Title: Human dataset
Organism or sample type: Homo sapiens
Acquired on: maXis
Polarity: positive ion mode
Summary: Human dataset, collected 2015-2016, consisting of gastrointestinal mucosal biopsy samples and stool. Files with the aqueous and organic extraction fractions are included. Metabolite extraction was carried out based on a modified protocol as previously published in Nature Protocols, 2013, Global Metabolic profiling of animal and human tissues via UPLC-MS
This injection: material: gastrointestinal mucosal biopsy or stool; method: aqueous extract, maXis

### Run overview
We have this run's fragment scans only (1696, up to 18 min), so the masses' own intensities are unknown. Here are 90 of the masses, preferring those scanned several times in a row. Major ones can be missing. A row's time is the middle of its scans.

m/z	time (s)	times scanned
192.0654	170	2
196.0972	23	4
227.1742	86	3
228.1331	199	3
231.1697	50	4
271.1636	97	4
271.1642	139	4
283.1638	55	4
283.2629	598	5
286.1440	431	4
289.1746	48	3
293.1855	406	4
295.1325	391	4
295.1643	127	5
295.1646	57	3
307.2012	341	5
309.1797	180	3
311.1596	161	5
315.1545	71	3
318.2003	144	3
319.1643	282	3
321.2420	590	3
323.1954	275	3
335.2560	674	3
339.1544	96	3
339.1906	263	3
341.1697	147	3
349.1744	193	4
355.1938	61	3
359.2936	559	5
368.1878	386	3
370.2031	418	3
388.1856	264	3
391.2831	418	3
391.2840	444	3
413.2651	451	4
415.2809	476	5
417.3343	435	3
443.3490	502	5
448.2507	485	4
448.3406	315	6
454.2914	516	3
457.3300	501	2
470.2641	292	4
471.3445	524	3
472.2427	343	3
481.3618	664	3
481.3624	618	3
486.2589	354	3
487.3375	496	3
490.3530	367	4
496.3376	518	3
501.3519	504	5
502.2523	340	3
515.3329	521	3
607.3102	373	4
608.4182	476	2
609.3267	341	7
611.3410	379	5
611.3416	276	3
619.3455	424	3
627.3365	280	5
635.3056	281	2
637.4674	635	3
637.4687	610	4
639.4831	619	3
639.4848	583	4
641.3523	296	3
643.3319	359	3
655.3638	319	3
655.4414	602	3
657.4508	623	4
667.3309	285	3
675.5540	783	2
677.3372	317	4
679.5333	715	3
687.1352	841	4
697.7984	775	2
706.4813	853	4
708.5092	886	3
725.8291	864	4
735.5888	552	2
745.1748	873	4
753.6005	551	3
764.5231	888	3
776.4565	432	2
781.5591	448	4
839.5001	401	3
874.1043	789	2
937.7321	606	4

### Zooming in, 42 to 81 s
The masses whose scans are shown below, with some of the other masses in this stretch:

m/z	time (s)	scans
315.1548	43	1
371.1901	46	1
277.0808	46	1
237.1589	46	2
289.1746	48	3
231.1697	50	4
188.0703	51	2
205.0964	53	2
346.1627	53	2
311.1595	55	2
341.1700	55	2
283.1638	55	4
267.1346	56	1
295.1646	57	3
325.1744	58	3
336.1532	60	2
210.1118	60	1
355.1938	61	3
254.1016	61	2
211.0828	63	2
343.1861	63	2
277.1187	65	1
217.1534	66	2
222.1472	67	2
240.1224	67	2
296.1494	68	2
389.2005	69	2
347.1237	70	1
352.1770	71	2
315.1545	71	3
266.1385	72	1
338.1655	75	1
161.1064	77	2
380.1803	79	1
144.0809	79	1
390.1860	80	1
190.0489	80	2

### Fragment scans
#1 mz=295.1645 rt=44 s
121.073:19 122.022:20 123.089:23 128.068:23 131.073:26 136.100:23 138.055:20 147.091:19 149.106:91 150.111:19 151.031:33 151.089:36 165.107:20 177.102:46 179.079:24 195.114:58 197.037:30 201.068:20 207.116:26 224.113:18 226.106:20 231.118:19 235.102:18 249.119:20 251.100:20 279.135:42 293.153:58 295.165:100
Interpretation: Tentative composition C15H23N2O4+.

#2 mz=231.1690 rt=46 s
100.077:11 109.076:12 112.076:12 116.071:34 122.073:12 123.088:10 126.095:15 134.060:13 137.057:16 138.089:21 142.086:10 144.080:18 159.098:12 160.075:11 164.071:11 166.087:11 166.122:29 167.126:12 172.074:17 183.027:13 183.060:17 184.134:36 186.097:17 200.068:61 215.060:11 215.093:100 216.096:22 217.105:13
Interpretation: Tentative composition C11H23N2O3+. This spectrum alone may not be enough to confirm it. Much of the strong signal is not assigned to this ion.

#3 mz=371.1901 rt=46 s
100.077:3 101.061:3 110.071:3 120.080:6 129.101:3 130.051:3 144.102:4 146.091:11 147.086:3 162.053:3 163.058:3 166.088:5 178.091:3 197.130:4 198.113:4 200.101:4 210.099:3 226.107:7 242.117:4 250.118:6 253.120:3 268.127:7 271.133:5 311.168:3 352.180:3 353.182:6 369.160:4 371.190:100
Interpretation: Losses from the precursor: H2O to 353.182. Small ions: 146.091 C5H12N3O2+, 144.102 C7H14NO2+, 120.080 C8H10N+. Commonly read as 120.080 (phenylalanine immonium), though other structures fit. Formula: undetermined. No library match.

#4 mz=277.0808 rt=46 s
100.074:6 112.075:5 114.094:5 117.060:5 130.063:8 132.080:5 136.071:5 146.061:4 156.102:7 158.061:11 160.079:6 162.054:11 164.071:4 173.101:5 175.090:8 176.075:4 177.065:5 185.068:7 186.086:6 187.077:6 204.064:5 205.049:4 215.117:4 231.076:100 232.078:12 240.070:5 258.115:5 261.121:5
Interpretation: Tentative composition C13H13N2O5+.
Fragment ions: 132.080 C9H10N+; 162.054 C9H8NO2+; 164.071 C9H10NO2+; 177.065 C9H9N2O2+; 204.064 C11H10NO3+; 205.049 C11H9O4+; 231.076 C12H11N2O3+

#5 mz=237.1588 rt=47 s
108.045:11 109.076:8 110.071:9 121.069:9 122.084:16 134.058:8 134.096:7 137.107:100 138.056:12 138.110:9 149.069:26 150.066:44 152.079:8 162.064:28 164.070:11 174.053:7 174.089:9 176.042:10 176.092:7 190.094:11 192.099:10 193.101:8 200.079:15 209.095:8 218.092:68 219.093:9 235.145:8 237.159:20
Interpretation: Tentative composition C13H21N2O2+.

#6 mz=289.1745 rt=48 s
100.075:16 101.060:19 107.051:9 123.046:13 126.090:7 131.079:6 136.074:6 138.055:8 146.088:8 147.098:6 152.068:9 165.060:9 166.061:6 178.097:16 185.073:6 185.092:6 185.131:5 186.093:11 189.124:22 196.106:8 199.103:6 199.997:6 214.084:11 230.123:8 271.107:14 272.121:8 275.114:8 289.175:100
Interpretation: Small ions: 101.060 C5H9O2+. Formula: undetermined. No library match.

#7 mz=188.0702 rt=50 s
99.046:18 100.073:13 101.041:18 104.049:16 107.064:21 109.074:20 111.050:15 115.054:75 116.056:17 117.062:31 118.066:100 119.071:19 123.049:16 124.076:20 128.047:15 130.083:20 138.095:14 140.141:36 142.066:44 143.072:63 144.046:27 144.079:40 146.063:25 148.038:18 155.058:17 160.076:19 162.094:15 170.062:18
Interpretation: The ion is C11H10NO2+. Much of the strong signal is not assigned to this ion.

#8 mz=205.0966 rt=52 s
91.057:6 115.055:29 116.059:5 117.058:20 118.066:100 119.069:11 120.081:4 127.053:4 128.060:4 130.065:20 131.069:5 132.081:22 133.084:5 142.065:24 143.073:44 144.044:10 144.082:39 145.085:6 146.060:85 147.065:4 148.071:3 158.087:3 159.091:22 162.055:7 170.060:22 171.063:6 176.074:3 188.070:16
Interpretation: Level 2: Tryptophan | C11H12N2O2 | [M+H]+ | NC(Cc1c[nH]c2ccccc12)C(=O)O. (Organoheterocyclic compounds / Indoles and derivatives).
Fragment ions: 115.055 C9H7+; 118.066 C8H8N+ from *c1c[nH]c2ccccc12; 130.065 C9H8N+ indolylmethyl (quinolinium); 132.081 C9H10N+ from *Cc1c[nH]c2ccccc12; 142.065 C10H8N+; 143.073 C10H9N+•; 144.082 C10H10N+; 146.060 C9H8NO+; 159.091 C10H11N2+ tryptophan immonium; 170.060 C11H8NO+; 188.070 C11H10NO2+

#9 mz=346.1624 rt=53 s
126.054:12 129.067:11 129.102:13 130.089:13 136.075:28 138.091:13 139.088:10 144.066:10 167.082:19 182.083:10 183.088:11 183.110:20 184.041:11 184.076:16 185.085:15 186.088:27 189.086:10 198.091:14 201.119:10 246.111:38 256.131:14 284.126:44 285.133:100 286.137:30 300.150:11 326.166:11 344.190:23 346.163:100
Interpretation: Tentative composition C19H24NO5+. A better scan would help confirm this.

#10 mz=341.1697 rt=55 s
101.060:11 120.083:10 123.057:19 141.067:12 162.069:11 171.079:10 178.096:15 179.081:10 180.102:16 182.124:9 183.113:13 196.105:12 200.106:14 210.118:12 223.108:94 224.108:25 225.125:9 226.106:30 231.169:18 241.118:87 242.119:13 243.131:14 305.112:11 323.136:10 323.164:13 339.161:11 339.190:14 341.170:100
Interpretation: Likely formula C16H24N2O6 ([M+H]+, ion C16H25N2O6+).
Fragment ions: 101.060 C5H9O2+; 179.081 C9H11N2O2+; 180.102 C10H14NO2+; 183.113 C9H15N2O2+; 200.106 C13H14NO+; 223.108 C11H15N2O3+; 224.108 C15H14NO+; 226.106 C11H16NO4+; 241.118 C11H17N2O4+; 323.136 C16H21NO6+•; 341.170 precursor

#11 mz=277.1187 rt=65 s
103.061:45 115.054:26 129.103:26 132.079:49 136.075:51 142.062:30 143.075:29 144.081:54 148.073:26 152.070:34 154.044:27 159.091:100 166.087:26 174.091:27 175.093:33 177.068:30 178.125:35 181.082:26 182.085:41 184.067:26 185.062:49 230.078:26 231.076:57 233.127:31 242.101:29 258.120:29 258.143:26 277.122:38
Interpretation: Tentative composition C14H17N2O4+. A better scan would help confirm this.

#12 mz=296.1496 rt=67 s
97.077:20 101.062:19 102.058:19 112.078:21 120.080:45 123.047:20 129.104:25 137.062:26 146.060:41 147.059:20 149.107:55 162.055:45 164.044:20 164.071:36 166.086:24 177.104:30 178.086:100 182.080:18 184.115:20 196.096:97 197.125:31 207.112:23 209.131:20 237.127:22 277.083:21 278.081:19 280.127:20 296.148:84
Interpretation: Tentative composition C15H22NO5+. A better scan would help confirm this.

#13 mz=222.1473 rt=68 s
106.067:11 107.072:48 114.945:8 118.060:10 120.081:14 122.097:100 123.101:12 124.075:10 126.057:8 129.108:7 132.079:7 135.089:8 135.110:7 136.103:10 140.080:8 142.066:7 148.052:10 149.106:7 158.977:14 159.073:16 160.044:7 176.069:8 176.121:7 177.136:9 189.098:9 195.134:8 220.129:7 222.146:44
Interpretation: Tentative composition C13H20NO2+.
Fragment ions: 107.072 C7H9N+•; 120.081 C8H10N+; 122.097 C8H12N+; 124.075 C7H10NO+; 142.066 C10H8N+; 148.052 C9H8O2+•; 222.146 precursor

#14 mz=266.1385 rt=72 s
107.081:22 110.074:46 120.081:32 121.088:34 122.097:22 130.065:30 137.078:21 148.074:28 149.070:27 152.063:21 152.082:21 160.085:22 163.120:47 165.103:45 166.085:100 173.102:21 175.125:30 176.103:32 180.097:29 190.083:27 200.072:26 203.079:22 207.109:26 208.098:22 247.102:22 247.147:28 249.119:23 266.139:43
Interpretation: Tentative composition C14H20NO4+.

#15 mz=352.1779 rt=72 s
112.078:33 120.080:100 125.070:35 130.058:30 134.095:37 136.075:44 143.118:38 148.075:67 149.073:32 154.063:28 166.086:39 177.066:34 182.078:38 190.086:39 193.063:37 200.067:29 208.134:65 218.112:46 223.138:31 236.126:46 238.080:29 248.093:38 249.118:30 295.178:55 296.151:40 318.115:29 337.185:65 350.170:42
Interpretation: Small ions: 143.118 C7H15N2O+, 120.080 C8H10N+. Commonly read as 120.080 (phenylalanine immonium), though other structures fit. Formula: undetermined. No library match.

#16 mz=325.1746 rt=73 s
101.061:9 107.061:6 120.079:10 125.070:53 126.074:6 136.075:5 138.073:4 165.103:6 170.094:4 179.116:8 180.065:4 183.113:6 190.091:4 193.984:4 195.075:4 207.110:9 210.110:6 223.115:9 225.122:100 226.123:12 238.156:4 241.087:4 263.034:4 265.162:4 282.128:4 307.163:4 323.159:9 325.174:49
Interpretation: Likely formula C16H24N2O5 ([M+H]+, ion C16H25N2O5+).
Fragment ions: 101.061 C5H9O2+; 107.061 C6H7N2+; 125.070 C6H9N2O+; 136.075 C8H10NO+; 165.103 C9H13N2O+; 180.065 C9H10NO3+; 183.113 C9H15N2O2+; 195.075 C9H11N2O3+; 225.122 C11H17N2O3+; 307.163 C16H23N2O4+; 325.174 precursor

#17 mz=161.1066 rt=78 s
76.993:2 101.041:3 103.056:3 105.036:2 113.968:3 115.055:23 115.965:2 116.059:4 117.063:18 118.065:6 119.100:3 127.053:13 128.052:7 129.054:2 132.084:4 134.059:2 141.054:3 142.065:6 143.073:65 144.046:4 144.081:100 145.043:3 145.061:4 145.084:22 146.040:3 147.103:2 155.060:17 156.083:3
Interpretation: Likely Tryptamine, NCCc1c[nH]c2ccccc12 (C10H12N2, [M+H]+). Likely class: Indoles and derivatives.
Ranked candidates for C10H12N2 [M+H]+: Tryptamine, NCCc1c[nH]c2ccccc12: 0.82; not listed: 0.18
Fragment ions: 115.055 C9H7+; 143.073 C10H9N+•; 144.081 C10H10N+

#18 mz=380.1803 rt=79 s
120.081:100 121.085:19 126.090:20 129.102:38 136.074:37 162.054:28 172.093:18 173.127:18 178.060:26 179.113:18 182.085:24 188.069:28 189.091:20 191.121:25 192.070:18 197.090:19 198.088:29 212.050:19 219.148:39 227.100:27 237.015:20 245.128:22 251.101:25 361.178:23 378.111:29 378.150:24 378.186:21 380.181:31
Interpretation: Small ions: 120.081 C8H10N+. Commonly read as 120.081 (phenylalanine immonium), though other structures fit. Formula: undetermined. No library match.

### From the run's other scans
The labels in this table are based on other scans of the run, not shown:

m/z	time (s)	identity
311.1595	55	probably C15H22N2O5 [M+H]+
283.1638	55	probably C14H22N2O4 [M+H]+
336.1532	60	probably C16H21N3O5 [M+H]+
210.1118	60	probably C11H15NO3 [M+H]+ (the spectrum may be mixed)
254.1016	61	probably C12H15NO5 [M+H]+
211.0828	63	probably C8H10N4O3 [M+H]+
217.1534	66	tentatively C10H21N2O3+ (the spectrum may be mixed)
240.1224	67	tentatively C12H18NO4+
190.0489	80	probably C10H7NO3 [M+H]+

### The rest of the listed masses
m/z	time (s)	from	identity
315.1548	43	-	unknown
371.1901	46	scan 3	unknown
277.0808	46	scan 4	tentatively C13H13N2O5+
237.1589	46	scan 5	tentatively C13H21N2O2+
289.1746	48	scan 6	unknown
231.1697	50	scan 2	tentatively C11H23N2O3+ (the spectrum may be mixed)
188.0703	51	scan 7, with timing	probably [M+H-NH3]+ of the molecule that gives 205.0964 (putatively Tryptophan)
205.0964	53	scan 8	putatively Tryptophan, C11H12N2O2 [M+H]+
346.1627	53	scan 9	tentatively C19H24NO5+
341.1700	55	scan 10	probably C16H24N2O6 [M+H]+
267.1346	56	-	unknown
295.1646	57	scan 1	tentatively C15H23N2O4+
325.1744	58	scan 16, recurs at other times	probably C16H24N2O5 [M+H]+ (perhaps background, or a peak's tail)
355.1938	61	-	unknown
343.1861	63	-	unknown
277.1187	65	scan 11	tentatively C14H17N2O4+
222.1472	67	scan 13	tentatively C13H20NO2+
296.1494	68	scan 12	tentatively C15H22NO5+
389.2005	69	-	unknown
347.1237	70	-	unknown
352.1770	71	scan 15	unknown
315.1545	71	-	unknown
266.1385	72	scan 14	tentatively C14H20NO4+
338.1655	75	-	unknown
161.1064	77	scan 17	likely Tryptamine, C10H12N2 [M+H]+
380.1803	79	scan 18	unknown
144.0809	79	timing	probably [M+H-NH3]+ of the molecule that gives 161.1064 (likely Tryptamine)
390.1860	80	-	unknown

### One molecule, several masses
- At 53 s, 2 masses probably come from one molecule, putatively Tryptophan (C11H12N2O2): 205.0964 [M+H]+ and 188.0703 [M+H-NH3]+.
- At 77 s, 2 masses probably come from one molecule, likely Tryptamine (C10H12N2): 161.1064 [M+H]+ and 144.0809 [M+H-NH3]+.